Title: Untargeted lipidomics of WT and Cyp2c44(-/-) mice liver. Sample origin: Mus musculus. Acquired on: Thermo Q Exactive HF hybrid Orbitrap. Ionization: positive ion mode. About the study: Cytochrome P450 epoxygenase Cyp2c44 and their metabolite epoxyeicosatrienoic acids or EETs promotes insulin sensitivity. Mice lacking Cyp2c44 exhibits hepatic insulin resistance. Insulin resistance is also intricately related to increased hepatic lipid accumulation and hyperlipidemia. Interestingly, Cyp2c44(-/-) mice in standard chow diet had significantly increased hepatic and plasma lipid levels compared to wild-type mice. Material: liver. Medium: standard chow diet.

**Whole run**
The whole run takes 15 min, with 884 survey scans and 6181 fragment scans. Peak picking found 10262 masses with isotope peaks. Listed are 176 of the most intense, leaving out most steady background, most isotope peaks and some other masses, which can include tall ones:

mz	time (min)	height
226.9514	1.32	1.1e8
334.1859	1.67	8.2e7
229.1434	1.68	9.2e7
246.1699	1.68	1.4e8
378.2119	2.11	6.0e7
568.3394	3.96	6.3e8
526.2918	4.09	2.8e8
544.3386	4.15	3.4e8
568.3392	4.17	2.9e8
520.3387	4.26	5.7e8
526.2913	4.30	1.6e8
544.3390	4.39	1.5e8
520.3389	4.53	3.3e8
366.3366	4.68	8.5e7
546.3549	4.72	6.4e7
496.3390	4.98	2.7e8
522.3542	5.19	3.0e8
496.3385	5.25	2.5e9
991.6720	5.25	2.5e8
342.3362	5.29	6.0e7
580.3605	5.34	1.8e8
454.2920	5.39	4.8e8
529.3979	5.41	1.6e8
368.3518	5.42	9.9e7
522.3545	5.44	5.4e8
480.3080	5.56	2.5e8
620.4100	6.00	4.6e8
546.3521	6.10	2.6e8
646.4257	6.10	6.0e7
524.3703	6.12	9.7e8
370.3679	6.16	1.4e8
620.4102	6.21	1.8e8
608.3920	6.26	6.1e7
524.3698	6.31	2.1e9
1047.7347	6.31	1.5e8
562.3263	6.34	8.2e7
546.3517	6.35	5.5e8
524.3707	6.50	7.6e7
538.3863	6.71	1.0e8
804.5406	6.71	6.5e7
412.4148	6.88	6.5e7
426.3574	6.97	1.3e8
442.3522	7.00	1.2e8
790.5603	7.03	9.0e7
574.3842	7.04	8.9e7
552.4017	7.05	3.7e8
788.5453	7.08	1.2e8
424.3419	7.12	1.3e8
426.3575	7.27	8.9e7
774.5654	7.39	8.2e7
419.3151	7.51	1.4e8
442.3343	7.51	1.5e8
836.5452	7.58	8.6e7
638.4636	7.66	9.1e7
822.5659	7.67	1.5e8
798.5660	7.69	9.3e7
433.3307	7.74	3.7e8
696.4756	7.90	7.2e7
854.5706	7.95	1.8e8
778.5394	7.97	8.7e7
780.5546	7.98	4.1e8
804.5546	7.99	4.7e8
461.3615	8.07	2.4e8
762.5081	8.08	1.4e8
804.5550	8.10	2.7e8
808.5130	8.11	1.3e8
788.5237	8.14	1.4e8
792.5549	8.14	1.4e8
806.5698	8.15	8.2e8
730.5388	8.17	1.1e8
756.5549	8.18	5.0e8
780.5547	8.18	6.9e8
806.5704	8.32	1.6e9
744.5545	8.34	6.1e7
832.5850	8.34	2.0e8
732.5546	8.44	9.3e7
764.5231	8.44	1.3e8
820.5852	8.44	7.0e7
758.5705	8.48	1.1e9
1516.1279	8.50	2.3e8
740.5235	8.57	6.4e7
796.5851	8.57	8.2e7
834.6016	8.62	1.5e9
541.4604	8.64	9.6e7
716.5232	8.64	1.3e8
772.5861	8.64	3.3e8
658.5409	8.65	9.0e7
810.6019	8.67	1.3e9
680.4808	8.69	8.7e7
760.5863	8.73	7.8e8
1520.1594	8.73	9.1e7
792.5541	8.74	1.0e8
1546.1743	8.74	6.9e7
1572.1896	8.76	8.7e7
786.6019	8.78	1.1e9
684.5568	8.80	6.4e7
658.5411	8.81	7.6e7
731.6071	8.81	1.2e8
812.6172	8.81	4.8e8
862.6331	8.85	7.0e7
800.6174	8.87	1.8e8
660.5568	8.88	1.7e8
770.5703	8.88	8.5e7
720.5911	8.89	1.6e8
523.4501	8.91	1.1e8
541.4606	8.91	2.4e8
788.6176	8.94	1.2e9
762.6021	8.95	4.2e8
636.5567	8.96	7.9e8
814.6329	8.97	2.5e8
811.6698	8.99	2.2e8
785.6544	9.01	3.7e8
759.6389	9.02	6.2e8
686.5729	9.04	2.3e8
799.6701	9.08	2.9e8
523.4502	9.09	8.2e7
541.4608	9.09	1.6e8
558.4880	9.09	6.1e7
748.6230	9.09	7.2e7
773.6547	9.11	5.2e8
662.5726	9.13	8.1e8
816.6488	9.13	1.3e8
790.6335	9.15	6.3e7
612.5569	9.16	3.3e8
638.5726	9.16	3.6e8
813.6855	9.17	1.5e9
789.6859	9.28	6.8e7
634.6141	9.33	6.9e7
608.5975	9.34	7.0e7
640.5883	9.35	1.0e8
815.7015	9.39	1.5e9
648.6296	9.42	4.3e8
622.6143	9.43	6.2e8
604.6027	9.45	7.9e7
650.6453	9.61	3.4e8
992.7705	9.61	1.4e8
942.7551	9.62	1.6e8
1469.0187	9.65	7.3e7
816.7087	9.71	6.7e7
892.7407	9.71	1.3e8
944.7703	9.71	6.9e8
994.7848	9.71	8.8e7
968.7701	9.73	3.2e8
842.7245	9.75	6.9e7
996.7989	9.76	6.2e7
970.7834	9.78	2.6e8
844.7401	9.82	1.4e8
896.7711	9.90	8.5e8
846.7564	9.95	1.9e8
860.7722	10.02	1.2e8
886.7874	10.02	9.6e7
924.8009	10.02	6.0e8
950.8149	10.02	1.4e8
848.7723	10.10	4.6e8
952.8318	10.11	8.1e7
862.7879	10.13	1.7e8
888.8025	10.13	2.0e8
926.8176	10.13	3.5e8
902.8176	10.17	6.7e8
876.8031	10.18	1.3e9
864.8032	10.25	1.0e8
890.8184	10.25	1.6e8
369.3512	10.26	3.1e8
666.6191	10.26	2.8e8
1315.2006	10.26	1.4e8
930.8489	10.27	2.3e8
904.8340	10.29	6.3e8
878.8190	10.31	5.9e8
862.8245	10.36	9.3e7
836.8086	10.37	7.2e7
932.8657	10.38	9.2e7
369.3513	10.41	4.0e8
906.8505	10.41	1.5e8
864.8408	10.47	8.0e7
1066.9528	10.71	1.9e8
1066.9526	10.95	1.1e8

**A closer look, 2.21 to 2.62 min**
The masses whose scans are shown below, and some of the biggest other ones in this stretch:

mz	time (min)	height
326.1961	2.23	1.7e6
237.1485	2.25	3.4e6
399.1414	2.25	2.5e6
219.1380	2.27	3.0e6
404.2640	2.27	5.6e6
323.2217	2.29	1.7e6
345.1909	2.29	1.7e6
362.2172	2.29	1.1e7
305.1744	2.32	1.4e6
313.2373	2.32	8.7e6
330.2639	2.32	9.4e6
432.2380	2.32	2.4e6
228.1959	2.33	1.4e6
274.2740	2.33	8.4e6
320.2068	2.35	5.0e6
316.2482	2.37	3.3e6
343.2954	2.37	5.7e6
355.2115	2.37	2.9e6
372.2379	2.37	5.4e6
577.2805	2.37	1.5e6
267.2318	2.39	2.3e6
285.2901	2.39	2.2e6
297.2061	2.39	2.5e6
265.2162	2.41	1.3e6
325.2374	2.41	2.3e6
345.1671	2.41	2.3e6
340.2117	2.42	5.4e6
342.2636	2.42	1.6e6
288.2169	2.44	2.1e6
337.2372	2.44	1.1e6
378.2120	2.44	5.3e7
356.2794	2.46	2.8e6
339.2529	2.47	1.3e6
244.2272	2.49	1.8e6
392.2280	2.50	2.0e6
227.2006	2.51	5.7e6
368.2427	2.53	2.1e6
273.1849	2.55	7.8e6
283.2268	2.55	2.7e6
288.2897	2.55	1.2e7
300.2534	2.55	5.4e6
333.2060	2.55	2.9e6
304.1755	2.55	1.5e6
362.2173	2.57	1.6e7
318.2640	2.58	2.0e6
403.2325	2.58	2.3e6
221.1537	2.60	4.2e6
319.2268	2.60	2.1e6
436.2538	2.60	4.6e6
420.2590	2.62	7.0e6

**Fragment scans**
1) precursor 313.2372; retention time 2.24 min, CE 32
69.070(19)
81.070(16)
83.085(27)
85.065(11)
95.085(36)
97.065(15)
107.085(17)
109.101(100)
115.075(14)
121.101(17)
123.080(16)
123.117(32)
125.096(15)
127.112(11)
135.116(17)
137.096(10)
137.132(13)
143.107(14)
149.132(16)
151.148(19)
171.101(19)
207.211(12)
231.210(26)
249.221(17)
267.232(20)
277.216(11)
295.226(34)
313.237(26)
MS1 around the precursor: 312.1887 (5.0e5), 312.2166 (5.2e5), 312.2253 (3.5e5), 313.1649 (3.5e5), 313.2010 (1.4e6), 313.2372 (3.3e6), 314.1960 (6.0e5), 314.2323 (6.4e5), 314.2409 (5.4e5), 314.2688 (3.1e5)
Composition C18H33O4+; not identified further.
Peaks:
69.070: C5H9+
81.070: C6H9+
83.085: C6H11+
85.065: C5H9O+
95.085: C7H11+
97.065: C6H9O+
107.085: C8H11+
109.101: C8H13+
115.075: C6H11O2+
125.096: C8H13O+
127.112: C8H15O+
135.116: C10H15+
137.096: C9H13O+
137.132: C10H17+
143.107: C8H15O2+
149.132: C11H17+
151.148: C11H19+
171.101: C9H15O3+
207.211: C15H27+
231.210: C17H27+
249.221: C17H29O+ (loss of CH2O2 + H2O)
267.232: C17H31O2+ (loss of CH2O2)
277.216: C18H29O2+ (loss of 2 H2O)
295.226: C18H31O3+ (loss of H2O)
313.237: C18H33O4+ precursor

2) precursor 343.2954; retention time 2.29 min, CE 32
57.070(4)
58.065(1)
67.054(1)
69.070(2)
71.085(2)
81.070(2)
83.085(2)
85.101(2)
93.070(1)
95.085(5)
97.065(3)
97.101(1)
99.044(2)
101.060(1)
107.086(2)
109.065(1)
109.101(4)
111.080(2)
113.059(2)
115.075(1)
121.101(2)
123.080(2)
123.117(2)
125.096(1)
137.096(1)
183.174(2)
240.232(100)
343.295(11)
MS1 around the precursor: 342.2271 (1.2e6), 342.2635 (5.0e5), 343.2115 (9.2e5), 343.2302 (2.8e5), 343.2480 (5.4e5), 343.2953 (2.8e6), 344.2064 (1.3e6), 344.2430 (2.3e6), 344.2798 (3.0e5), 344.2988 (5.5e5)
C19H38N2O3, seen as [M+H]+. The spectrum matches Lauramidopropyl betaine, CCCCCCCCCCCC(=O)NCCC[N+](C)(C)CC(=O)[O-] (MSI level 2). The spectrum does not place double bonds or branches.
Peaks:
57.070: C4H9+
58.065: C3H8N+
67.054: C5H7+
71.085: C5H11+
81.070: C6H9+
83.085: C6H11+
85.101: C6H13+
95.085: C7H11+
109.101: C8H13+
183.174: C12H23O+
240.232: C15H30NO+
343.295: C19H39N2O3+ precursor

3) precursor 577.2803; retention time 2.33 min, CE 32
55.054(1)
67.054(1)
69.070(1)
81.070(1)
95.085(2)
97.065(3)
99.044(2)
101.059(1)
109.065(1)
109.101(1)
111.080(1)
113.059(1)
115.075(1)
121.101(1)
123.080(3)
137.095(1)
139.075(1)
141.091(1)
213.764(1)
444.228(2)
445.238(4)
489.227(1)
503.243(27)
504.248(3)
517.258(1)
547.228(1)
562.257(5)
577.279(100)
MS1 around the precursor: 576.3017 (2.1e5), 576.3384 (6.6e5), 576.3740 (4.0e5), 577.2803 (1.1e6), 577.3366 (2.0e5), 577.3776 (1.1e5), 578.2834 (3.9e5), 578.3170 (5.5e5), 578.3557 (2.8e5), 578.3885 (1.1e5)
Likely formula C35H36N4O4 ([M+H]+, ion C35H37N4O4+).
Peaks:
95.085: C7H11+
97.065: C6H9O+
99.044: C5H7O2+
101.059: C5H9O2+
113.059: C6H9O2+
444.228: C27H30N3O3+
445.238: C30H29N4+
503.243: C32H31N4O2+ (loss of C3H6O2)
562.257: C34H34N4O4+•
577.279: C35H37N4O4+ precursor
Chance of each structure for C35H36N4O4 [M+H]+:
4% C=CC1=C(C)C2=NC1=CC1=NC(=CC3=NC(=CC4=NC(=C2)C(C)=C4CCC(=O)O)C(CCC(=O)OC)=C3C)C(CC)=C1C (in silico)
3% C=CC1=C(C)c2cc3[nH]c(cc4nc(cc5[nH]c(cc1[n+]2[CH2-])c(C)c5C=C)C(C)=C4CCC(=O)O)c(CCC(=O)O)c3C
3% C=Cc1c(C)c2cc3[nH]c(cc4nc(cc5nc(cc1[nH]2)C(C)=C5CCC(=O)O)C(CCC(=O)OC)=C4C)c(C)c3C=C
90% something else

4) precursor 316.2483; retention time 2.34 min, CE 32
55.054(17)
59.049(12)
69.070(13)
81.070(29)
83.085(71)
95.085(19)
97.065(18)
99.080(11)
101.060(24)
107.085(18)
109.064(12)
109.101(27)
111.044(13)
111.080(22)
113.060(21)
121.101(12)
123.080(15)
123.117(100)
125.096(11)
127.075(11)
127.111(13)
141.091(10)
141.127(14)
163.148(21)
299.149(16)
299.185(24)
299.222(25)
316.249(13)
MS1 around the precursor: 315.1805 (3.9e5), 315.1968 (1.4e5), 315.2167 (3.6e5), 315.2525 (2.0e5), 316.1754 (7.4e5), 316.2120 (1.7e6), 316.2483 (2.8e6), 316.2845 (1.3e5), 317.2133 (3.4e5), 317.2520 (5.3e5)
Composition C17H34NO4+; not identified further.
Peaks:
55.054: C4H7+
59.049: C3H7O+
69.070: C5H9+
81.070: C6H9+
83.085: C6H11+
95.085: C7H11+
97.065: C6H9O+
99.080: C6H11O+
101.060: C5H9O2+
107.085: C8H11+
109.064: C7H9O+
109.101: C8H13+
111.044: C6H7O2+
111.080: C7H11O+
113.060: C6H9O2+
125.096: C8H13O+
127.075: C7H11O2+
127.111: C8H15O+
141.091: C8H13O2+
141.127: C9H17O+
163.148: C12H19+
299.222: C17H31O4+ (loss of NH3)
316.249: C17H34NO4+ precursor

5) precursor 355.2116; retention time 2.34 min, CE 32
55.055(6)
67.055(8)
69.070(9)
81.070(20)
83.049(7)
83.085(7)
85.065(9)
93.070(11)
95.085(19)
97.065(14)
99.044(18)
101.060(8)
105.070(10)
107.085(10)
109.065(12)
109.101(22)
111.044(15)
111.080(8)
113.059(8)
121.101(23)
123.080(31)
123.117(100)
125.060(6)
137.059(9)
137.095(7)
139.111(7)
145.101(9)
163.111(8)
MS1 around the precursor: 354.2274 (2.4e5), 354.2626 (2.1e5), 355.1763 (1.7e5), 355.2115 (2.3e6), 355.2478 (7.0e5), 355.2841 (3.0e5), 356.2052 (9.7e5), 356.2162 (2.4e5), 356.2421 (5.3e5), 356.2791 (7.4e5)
Composition C19H31O6+; not identified further.
Peaks:
55.055: C4H7+
67.055: C5H7+
69.070: C5H9+
81.070: C6H9+
83.049: C5H7O+
83.085: C6H11+
85.065: C5H9O+
93.070: C7H9+
95.085: C7H11+
97.065: C6H9O+
99.044: C5H7O2+
101.060: C5H9O2+
105.070: C8H9+
107.085: C8H11+
109.065: C7H9O+
109.101: C8H13+
111.044: C6H7O2+
111.080: C7H11O+
113.059: C6H9O2+
125.060: C7H9O2+
137.059: C8H9O2+
137.095: C9H13O+
139.111: C9H15O+
145.101: C11H13+
163.111: C11H15O+

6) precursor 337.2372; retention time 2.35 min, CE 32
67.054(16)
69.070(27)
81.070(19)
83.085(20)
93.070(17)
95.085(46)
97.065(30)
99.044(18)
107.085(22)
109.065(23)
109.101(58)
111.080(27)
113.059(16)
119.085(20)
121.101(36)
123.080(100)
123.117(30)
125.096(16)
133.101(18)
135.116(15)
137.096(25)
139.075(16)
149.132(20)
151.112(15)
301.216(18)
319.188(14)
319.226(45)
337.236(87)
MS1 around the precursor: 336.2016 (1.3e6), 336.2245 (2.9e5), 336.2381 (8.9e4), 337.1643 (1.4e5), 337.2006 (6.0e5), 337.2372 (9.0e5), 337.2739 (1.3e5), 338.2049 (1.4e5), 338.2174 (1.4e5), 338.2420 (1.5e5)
Composition C20H33O4+; not identified further.
Peaks:
67.054: C5H7+
69.070: C5H9+
81.070: C6H9+
83.085: C6H11+
93.070: C7H9+
95.085: C7H11+
97.065: C6H9O+
99.044: C5H7O2+
107.085: C8H11+
109.065: C7H9O+
109.101: C8H13+
111.080: C7H11O+
113.059: C6H9O2+
119.085: C9H11+
125.096: C8H13O+
133.101: C10H13+
135.116: C10H15+
137.096: C9H13O+
139.075: C8H11O2+
149.132: C11H17+
151.112: C10H15O+
301.216: C20H29O2+ (loss of 2 H2O)
319.226: C20H31O3+ (loss of H2O)
337.236: C20H33O4+ precursor

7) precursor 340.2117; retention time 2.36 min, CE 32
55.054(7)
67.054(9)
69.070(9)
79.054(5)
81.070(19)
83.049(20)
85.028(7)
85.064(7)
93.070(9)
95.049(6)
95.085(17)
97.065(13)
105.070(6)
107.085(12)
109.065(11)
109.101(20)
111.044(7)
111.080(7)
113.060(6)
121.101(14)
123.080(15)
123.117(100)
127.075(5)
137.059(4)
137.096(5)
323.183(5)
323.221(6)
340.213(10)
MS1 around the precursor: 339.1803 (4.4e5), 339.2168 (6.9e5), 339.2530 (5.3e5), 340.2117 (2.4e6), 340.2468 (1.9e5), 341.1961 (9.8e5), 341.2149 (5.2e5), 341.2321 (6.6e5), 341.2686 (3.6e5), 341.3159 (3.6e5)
Composition C18H30NO5+; not identified further.
Peaks:
55.054: C4H7+
67.054: C5H7+
69.070: C5H9+
79.054: C6H7+
81.070: C6H9+
83.049: C5H7O+
85.028: C4H5O2+
85.064: C5H9O+
93.070: C7H9+
95.049: C6H7O+
95.085: C7H11+
97.065: C6H9O+
105.070: C8H9+
107.085: C8H11+
109.065: C7H9O+
109.101: C8H13+
111.044: C6H7O2+
111.080: C7H11O+
113.060: C6H9O2+
127.075: C7H11O2+
137.059: C8H9O2+
137.096: C9H13O+
323.183: C18H27O5+ (loss of NH3)
340.213: C18H30NO5+ precursor

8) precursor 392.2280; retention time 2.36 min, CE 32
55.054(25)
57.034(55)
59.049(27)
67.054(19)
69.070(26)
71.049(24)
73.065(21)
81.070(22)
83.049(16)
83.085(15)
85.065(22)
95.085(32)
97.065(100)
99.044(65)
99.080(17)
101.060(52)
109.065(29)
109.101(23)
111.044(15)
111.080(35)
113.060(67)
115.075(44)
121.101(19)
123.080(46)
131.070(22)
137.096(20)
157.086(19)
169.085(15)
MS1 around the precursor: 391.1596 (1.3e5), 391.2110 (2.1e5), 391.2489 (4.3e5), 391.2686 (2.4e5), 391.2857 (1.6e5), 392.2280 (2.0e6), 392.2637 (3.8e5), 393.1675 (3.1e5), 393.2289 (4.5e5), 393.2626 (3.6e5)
Likely formula C18H30O8 ([M+NH4]+, ion C18H34NO8+).
Peaks:
55.054: C4H7+
57.034: C3H5O+
59.049: C3H7O+
67.054: C5H7+
69.070: C5H9+
71.049: C4H7O+
73.065: C4H9O+
81.070: C6H9+
83.049: C5H7O+
83.085: C6H11+
85.065: C5H9O+
95.085: C7H11+
97.065: C6H9O+
99.044: C5H7O2+
99.080: C6H11O+
101.060: C5H9O2+
109.065: C7H9O+
109.101: C8H13+
111.044: C6H7O2+
111.080: C7H11O+
113.060: C6H9O2+
115.075: C6H11O2+
131.070: C6H11O3+
137.096: C9H13O+
157.086: C8H13O3+
169.085: C9H13O3+

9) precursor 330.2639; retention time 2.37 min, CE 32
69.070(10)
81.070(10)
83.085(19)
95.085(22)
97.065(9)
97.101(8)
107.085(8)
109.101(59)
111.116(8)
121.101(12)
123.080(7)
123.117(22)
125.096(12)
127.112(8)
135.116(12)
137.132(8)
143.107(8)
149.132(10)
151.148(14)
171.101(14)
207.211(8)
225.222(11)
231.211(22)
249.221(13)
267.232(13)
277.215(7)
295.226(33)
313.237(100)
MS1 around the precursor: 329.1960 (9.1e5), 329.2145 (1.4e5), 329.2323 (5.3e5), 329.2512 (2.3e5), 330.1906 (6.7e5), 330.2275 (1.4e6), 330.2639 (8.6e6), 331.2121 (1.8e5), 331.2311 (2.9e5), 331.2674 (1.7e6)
Likely formula C18H32O4 ([M+NH4]+, ion C18H36NO4+).
Peaks:
69.070: C5H9+
81.070: C6H9+
83.085: C6H11+
95.085: C7H11+
97.065: C6H9O+
97.101: C7H13+
107.085: C8H11+
109.101: C8H13+
111.116: C8H15+
125.096: C8H13O+
127.112: C8H15O+
135.116: C10H15+
137.132: C10H17+
143.107: C8H15O2+
149.132: C11H17+
151.148: C11H19+
171.101: C9H15O3+
207.211: C15H27+
225.222: C15H29O+
231.211: C17H27+
249.221: C17H29O+
267.232: C17H31O2+ (loss of CH5NO2)
277.215: C18H29O2+ (loss of 2 H2O + NH3)
295.226: C18H31O3+ (loss of H2O + NH3)
313.237: C18H33O4+ (loss of NH3)

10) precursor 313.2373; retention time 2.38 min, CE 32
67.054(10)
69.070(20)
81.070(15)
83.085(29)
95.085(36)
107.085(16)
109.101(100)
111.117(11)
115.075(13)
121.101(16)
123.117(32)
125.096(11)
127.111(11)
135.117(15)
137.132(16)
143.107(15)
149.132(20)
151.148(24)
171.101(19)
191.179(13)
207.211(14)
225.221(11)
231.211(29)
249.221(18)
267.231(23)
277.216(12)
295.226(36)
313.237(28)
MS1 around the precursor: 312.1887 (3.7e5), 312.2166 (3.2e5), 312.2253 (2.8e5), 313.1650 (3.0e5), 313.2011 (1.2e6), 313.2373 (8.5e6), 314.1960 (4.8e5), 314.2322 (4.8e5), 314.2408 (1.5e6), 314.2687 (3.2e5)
Comes out with scan 9, and together they fit one molecule, C18H32O4, as [M+NH4]+ there and [M+H]+ here. The ion is then C18H33O4+.
Peaks:
67.054: C5H7+
69.070: C5H9+
81.070: C6H9+
83.085: C6H11+
95.085: C7H11+
107.085: C8H11+
109.101: C8H13+
111.117: C8H15+
125.096: C8H13O+
135.117: C10H15+
137.132: C10H17+
149.132: C11H17+
151.148: C11H19+
191.179: C14H23+
207.211: C15H27+
231.211: C17H27+
249.221: C17H29O+ (loss of CH2O2 + H2O)
277.216: C18H29O2+ (loss of 2 H2O)
295.226: C18H31O3+ (loss of H2O)
313.237: C18H33O4+ precursor

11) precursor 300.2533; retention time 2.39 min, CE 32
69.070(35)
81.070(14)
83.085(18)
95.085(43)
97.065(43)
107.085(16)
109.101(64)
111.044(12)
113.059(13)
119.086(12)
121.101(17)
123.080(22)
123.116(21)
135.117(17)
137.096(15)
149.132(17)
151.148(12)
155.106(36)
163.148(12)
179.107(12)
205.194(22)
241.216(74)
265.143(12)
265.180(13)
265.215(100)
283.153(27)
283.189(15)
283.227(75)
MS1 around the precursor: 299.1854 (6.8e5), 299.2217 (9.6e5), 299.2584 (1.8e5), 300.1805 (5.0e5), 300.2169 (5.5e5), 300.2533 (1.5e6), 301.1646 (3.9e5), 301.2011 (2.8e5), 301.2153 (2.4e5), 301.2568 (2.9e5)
Likely formula C17H30O3 ([M+NH4]+, ion C17H34NO3+).
Peaks:
69.070: C5H9+
81.070: C6H9+
83.085: C6H11+
95.085: C7H11+
97.065: C6H9O+
107.085: C8H11+
109.101: C8H13+
111.044: C6H7O2+
113.059: C6H9O2+
119.086: C9H11+
135.117: C10H15+
137.096: C9H13O+
149.132: C11H17+
151.148: C11H19+
155.106: C9H15O2+
163.148: C12H19+
205.194: C15H25+
241.216: C15H29O2+ (loss of C2H5NO)
265.215: C17H29O2+ (loss of H2O + NH3)
283.227: C17H31O3+ (loss of NH3)

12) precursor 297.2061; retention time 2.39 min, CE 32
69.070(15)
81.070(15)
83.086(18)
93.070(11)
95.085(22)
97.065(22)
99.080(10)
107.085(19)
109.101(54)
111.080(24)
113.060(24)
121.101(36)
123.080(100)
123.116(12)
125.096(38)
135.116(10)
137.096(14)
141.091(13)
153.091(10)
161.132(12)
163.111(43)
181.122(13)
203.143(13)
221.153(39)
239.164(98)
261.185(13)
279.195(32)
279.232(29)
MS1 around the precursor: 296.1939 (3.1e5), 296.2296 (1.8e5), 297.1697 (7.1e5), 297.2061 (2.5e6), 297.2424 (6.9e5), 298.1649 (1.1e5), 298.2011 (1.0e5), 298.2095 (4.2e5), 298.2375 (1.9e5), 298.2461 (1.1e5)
Tentative composition C17H29O4+.
Peaks:
69.070: C5H9+
81.070: C6H9+
83.086: C6H11+
93.070: C7H9+
95.085: C7H11+
97.065: C6H9O+
99.080: C6H11O+
107.085: C8H11+
109.101: C8H13+
111.080: C7H11O+
113.060: C6H9O2+
125.096: C8H13O+
135.116: C10H15+
137.096: C9H13O+
141.091: C8H13O2+
153.091: C9H13O2+
161.132: C12H17+
163.111: C11H15O+
181.122: C11H17O2+
203.143: C14H19O+
221.153: C14H21O2+ (loss of C3H8O2)
239.164: C14H23O3+ (loss of C3H6O)
261.185: C17H25O2+ (loss of 2 H2O)
279.195: C17H27O3+ (loss of H2O)

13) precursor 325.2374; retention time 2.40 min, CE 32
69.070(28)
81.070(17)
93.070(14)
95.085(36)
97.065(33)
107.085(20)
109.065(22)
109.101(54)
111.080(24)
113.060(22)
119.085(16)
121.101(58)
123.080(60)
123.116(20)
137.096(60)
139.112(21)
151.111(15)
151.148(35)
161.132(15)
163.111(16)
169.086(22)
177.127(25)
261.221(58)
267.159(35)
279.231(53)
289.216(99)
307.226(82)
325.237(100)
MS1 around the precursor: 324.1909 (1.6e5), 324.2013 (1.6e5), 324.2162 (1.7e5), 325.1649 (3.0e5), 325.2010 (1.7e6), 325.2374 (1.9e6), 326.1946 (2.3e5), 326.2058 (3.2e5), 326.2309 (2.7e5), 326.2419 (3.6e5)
Composition C19H33O4+; not identified further.
Peaks:
69.070: C5H9+
81.070: C6H9+
93.070: C7H9+
95.085: C7H11+
97.065: C6H9O+
107.085: C8H11+
109.065: C7H9O+
109.101: C8H13+
111.080: C7H11O+
113.060: C6H9O2+
119.085: C9H11+
137.096: C9H13O+
139.112: C9H15O+
151.111: C10H15O+
151.148: C11H19+
161.132: C12H17+
163.111: C11H15O+
169.086: C9H13O3+
177.127: C12H17O+
261.221: C18H29O+ (loss of CH2O2 + H2O)
267.159: C15H23O4+ (loss of C4H10)
279.231: C18H31O2+ (loss of CH2O2)
289.216: C19H29O2+ (loss of 2 H2O)
307.226: C19H31O3+ (loss of H2O)
325.237: C19H33O4+ precursor

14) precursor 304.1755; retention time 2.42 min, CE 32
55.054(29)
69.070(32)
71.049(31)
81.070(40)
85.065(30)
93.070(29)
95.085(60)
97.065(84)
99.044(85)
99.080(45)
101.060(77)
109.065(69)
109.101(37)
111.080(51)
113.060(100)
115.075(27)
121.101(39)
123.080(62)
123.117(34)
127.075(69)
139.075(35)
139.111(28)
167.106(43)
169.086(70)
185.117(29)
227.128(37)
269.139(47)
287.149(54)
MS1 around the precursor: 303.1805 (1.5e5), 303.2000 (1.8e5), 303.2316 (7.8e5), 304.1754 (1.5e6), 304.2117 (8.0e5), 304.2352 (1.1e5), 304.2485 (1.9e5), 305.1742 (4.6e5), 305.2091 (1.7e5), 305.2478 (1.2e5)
Likely formula C14H22O6 ([M+NH4]+, ion C14H26NO6+).
Peaks:
55.054: C4H7+
69.070: C5H9+
71.049: C4H7O+
81.070: C6H9+
85.065: C5H9O+
93.070: C7H9+
95.085: C7H11+
97.065: C6H9O+
99.044: C5H7O2+
99.080: C6H11O+
101.060: C5H9O2+
109.065: C7H9O+
109.101: C8H13+
111.080: C7H11O+
113.060: C6H9O2+
115.075: C6H11O2+
127.075: C7H11O2+
139.075: C8H11O2+
139.111: C9H15O+
167.106: C10H15O2+
169.086: C9H13O3+
185.117: C10H17O3+
227.128: C12H19O4+ (loss of C2H7NO2)
269.139: C14H21O5+ (loss of H2O + NH3)
287.149: C14H23O6+ (loss of NH3)

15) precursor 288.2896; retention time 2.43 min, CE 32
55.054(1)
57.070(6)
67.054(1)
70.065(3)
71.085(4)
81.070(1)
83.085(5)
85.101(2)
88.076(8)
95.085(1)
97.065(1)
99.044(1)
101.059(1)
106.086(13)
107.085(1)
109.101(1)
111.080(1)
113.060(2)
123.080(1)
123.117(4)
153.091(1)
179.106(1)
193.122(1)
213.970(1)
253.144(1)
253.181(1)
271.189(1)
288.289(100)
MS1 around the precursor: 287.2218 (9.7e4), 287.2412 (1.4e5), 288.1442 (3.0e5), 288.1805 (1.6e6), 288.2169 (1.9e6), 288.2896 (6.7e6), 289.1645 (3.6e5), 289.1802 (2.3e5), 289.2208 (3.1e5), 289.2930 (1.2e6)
Composition C17H38NO2+; not identified further.
Peaks:
55.054: C4H7+
57.070: C4H9+
67.054: C5H7+
71.085: C5H11+
81.070: C6H9+
83.085: C6H11+
85.101: C6H13+
95.085: C7H11+
97.065: C6H9O+
101.059: C5H9O2+
107.085: C8H11+
109.101: C8H13+
111.080: C7H11O+
288.289: C17H38NO2+ precursor

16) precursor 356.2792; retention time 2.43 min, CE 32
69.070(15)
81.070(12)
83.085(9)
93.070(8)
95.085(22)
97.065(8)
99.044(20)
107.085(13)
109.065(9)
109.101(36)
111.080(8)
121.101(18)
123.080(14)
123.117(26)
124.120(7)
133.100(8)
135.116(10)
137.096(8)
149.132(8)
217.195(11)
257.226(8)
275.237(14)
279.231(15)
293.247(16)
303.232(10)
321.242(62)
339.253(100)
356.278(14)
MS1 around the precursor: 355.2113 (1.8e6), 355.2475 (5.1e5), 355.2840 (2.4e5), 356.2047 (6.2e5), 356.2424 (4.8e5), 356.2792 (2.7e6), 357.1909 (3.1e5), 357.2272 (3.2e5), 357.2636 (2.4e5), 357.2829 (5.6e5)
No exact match. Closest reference: Isomuronic acid, CC(=O)CCCCCCCCCCCCCC1OC(=O)C(C)=C1C(=O)O ([M+NH4]+ 384.2744), shifted by -27.9949 (-CO). So [M+NH4]+ of C20H34O4. The formula is firmer than the structure.
Peaks:
69.070: C5H9+
81.070: C6H9+
83.085: C6H11+
93.070: C7H9+
95.085: C7H11+
107.085: C8H11+
109.065: C7H9O+
109.101: C8H13+
133.100: C10H13+
135.116: C10H15+
149.132: C11H17+
275.237: C19H31O+
293.247: C19H33O2+ (loss of CH5NO2)
303.232: C20H31O2+ (loss of 2 H2O + NH3)
321.242: C20H33O3+ (loss of H2O + NH3)
339.253: C20H35O4+ (loss of NH3)
356.278: C20H38NO4+ precursor

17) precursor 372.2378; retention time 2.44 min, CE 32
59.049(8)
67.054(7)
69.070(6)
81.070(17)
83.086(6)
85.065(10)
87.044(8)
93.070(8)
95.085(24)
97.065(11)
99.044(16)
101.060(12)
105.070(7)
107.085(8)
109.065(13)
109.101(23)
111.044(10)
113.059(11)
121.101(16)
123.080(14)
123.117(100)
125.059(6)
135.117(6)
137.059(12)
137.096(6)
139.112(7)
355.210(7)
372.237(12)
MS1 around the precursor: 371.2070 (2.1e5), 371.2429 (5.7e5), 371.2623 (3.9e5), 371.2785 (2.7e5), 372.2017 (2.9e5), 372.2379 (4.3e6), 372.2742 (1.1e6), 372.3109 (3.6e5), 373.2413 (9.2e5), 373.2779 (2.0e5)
Tentative composition C19H34NO6+.
Peaks:
59.049: C3H7O+
67.054: C5H7+
69.070: C5H9+
81.070: C6H9+
83.086: C6H11+
85.065: C5H9O+
87.044: C4H7O2+
93.070: C7H9+
95.085: C7H11+
97.065: C6H9O+
99.044: C5H7O2+
101.060: C5H9O2+
105.070: C8H9+
107.085: C8H11+
109.065: C7H9O+
109.101: C8H13+
111.044: C6H7O2+
113.059: C6H9O2+
125.059: C7H9O2+
135.117: C10H15+
137.059: C8H9O2+
137.096: C9H13O+
139.112: C9H15O+
355.210: C19H31O6+ (loss of NH3)
372.237: C19H34NO6+ precursor

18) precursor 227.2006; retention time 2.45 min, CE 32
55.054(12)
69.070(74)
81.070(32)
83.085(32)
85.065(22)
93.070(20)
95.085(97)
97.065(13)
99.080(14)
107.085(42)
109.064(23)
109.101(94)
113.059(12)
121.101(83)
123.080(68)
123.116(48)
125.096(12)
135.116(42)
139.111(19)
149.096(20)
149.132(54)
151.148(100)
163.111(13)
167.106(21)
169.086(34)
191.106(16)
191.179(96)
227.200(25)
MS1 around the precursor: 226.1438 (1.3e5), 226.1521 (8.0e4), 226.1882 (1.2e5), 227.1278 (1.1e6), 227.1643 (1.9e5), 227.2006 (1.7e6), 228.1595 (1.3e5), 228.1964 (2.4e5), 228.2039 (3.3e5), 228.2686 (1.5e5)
Likely formula C14H26O2 ([M+H]+, ion C14H27O2+).
Peaks:
55.054: C4H7+
69.070: C5H9+
81.070: C6H9+
83.085: C6H11+
85.065: C5H9O+
93.070: C7H9+
95.085: C7H11+
97.065: C6H9O+
99.080: C6H11O+
107.085: C8H11+
109.064: C7H9O+
109.101: C8H13+
113.059: C6H9O2+
125.096: C8H13O+
139.111: C9H15O+ (loss of C5H12O)
149.132: C11H17+
151.148: C11H19+ (loss of C3H8O2)
191.179: C14H23+ (loss of 2 H2O)
227.200: C14H27O2+ precursor

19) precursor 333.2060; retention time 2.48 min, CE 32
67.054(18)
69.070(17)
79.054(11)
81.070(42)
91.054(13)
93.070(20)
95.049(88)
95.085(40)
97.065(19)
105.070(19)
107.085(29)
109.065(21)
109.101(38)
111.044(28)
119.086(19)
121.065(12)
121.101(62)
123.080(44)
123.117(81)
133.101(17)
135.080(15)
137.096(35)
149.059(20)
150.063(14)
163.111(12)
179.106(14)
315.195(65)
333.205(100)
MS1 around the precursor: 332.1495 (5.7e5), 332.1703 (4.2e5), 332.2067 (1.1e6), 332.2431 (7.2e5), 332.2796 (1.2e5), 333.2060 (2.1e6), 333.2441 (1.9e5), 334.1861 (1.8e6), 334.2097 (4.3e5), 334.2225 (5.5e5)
Composition C20H29O4+; not identified further.
Peaks:
67.054: C5H7+
69.070: C5H9+
79.054: C6H7+
81.070: C6H9+
91.054: C7H7+
93.070: C7H9+
95.049: C6H7O+
95.085: C7H11+
97.065: C6H9O+
105.070: C8H9+
107.085: C8H11+
109.065: C7H9O+
109.101: C8H13+
111.044: C6H7O2+
119.086: C9H11+
121.065: C8H9O+
133.101: C10H13+
135.080: C9H11O+
137.096: C9H13O+
149.059: C9H9O2+
163.111: C11H15O+
179.106: C11H15O2+
315.195: C20H27O3+ (loss of H2O)
333.205: C20H29O4+ precursor

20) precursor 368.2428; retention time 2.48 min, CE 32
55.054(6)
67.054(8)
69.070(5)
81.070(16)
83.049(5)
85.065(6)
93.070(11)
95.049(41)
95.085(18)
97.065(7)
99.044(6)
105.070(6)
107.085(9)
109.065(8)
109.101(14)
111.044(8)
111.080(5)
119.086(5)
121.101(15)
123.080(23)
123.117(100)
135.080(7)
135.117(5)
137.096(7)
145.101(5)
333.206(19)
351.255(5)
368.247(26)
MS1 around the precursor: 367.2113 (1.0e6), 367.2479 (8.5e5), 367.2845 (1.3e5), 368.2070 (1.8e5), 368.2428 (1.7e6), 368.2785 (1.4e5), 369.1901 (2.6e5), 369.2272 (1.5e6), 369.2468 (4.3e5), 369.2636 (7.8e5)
Likely formula C20H30O5 ([M+NH4]+, ion C20H34NO5+).
Peaks:
55.054: C4H7+
67.054: C5H7+
69.070: C5H9+
81.070: C6H9+
83.049: C5H7O+
85.065: C5H9O+
93.070: C7H9+
95.049: C6H7O+
95.085: C7H11+
97.065: C6H9O+
99.044: C5H7O2+
105.070: C8H9+
107.085: C8H11+
109.065: C7H9O+
109.101: C8H13+
111.044: C6H7O2+
111.080: C7H11O+
119.086: C9H11+
135.080: C9H11O+
135.117: C10H15+
137.096: C9H13O+
145.101: C11H13+
333.206: C20H29O4+ (loss of H2O + NH3)
368.247: C20H34NO5+ precursor

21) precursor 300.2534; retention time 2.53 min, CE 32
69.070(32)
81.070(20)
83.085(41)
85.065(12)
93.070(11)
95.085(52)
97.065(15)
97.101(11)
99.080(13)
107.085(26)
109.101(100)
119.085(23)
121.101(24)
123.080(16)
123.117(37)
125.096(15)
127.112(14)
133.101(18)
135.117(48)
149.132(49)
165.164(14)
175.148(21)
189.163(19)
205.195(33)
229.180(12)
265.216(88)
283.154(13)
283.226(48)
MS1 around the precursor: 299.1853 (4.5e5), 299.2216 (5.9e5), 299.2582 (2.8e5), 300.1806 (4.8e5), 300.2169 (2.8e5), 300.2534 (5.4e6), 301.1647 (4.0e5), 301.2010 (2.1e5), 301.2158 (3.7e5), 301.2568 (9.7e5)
Composition C17H34NO3+; not identified further.
Peaks:
69.070: C5H9+
81.070: C6H9+
83.085: C6H11+
85.065: C5H9O+
93.070: C7H9+
95.085: C7H11+
97.065: C6H9O+
97.101: C7H13+
99.080: C6H11O+
107.085: C8H11+
109.101: C8H13+
119.085: C9H11+
125.096: C8H13O+
127.112: C8H15O+
133.101: C10H13+
135.117: C10H15+
149.132: C11H17+
165.164: C12H21+
189.163: C14H21+
205.195: C15H25+
229.180: C13H25O3+ (loss of C4H9N)
265.216: C17H29O2+ (loss of H2O + NH3)
283.226: C17H31O3+ (loss of NH3)

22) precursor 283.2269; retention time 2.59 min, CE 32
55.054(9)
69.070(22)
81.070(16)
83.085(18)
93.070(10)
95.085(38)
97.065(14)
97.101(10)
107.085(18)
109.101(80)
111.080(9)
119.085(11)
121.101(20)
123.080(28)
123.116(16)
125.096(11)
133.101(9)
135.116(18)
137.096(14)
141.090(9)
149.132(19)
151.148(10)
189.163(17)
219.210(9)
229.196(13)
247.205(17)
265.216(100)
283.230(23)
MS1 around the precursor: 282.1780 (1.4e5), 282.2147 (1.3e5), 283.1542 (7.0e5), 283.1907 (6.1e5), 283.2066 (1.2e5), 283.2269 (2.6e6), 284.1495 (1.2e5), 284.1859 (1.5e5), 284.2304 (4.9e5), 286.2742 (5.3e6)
This mass peaks at the same time as that of scan 11, and the two masses fit one molecule, C17H30O3, as [M+NH4]+ there and [M+H]+ here. The ion is then C17H31O3+.
Peaks:
55.054: C4H7+
69.070: C5H9+
81.070: C6H9+
83.085: C6H11+
93.070: C7H9+
95.085: C7H11+
97.065: C6H9O+
97.101: C7H13+
107.085: C8H11+
109.101: C8H13+
111.080: C7H11O+
125.096: C8H13O+
135.116: C10H15+
137.096: C9H13O+
141.090: C8H13O2+
149.132: C11H17+
151.148: C11H19+
219.210: C16H27+ (loss of CH2O2 + H2O)
247.205: C17H27O+ (loss of 2 H2O)
265.216: C17H29O2+ (loss of H2O)
283.230: C17H31O3+ precursor

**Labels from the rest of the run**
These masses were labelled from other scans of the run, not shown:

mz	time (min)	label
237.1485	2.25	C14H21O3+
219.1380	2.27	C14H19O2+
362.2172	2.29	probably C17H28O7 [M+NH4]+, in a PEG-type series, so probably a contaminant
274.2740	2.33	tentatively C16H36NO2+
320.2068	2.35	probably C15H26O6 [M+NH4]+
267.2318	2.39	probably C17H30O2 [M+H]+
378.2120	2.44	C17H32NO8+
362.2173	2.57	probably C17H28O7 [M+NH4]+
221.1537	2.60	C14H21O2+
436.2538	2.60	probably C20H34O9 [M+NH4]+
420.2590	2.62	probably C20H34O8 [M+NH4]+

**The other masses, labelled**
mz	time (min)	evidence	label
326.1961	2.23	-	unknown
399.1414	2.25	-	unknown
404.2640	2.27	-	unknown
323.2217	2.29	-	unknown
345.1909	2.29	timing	probably [M+H]+ of the molecule that gives 362.2172 (C17H28O7), in a PEG-type series, so probably a contaminant
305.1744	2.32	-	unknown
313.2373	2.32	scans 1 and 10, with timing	probably [M+H]+ of the molecule that gives 330.2639 (C18H32O4)
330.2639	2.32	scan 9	probably C18H32O4 [M+NH4]+
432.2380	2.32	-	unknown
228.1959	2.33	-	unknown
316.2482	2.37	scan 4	C17H34NO4+
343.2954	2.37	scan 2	putatively Lauramidopropyl betaine or an isomer, C19H38N2O3 [M+H]+, usually a lab contaminant
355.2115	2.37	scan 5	C19H31O6+
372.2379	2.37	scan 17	tentatively C19H34NO6+
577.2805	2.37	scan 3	probably C35H36N4O4 [M+H]+
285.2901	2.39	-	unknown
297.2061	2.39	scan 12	tentatively C17H29O4+
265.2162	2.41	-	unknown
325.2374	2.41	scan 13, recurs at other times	C19H33O4+ (perhaps background, or a peak's tail)
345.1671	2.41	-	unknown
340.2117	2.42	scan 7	C18H30NO5+
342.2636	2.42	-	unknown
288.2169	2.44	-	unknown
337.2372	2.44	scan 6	C20H33O4+
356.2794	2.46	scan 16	probably C20H34O4 [M+NH4]+
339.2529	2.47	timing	probably [M+H]+ of the molecule that gives 356.2794 (C20H34O4)
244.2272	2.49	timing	probably [M+NH4]+ of the molecule that gives 227.2006 (C14H26O2)
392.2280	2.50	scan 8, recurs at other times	probably C18H30O8 [M+NH4]+ (perhaps background, or a peak's tail)
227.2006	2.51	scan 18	probably C14H26O2 [M+H]+
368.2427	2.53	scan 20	probably C20H30O5 [M+NH4]+
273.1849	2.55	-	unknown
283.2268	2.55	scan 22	probably C17H30O3 [M+H]+
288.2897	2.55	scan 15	C17H38NO2+
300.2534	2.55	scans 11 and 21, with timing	probably [M+NH4]+ of the molecule that gives 283.2268 (C17H30O3)
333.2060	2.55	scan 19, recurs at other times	C20H29O4+ (perhaps background, or a peak's tail)
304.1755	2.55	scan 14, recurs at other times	probably C14H22O6 [M+NH4]+ (perhaps background, or a peak's tail)
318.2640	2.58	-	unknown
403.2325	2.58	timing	probably [M+H]+ of the molecule that gives 420.2590 (C20H34O8)
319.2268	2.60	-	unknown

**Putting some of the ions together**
- At 2.29 min, 2 masses probably come from one molecule, C17H28O7, in a PEG-type series, so probably a contaminant: 362.2172 [M+NH4]+ and 345.1909 [M+H]+.
- At 2.32 min, 2 masses probably come from one molecule, C18H32O4: 330.2639 [M+NH4]+ and 313.2373 [M+H]+.
- At 2.46 min, 2 masses probably come from one molecule, C20H34O4: 356.2794 [M+NH4]+ and 339.2529 [M+H]+.
- At 2.51 min, 2 masses probably come from one molecule, C14H26O2: 227.2006 [M+H]+ and 244.2272 [M+NH4]+.
- At 2.55 min, 2 masses probably come from one molecule, C17H30O3: 283.2268 [M+H]+ and 300.2534 [M+NH4]+.
- At 2.62 min, 2 masses probably come from one molecule, C20H34O8: 420.2590 [M+NH4]+ and 403.2325 [M+H]+.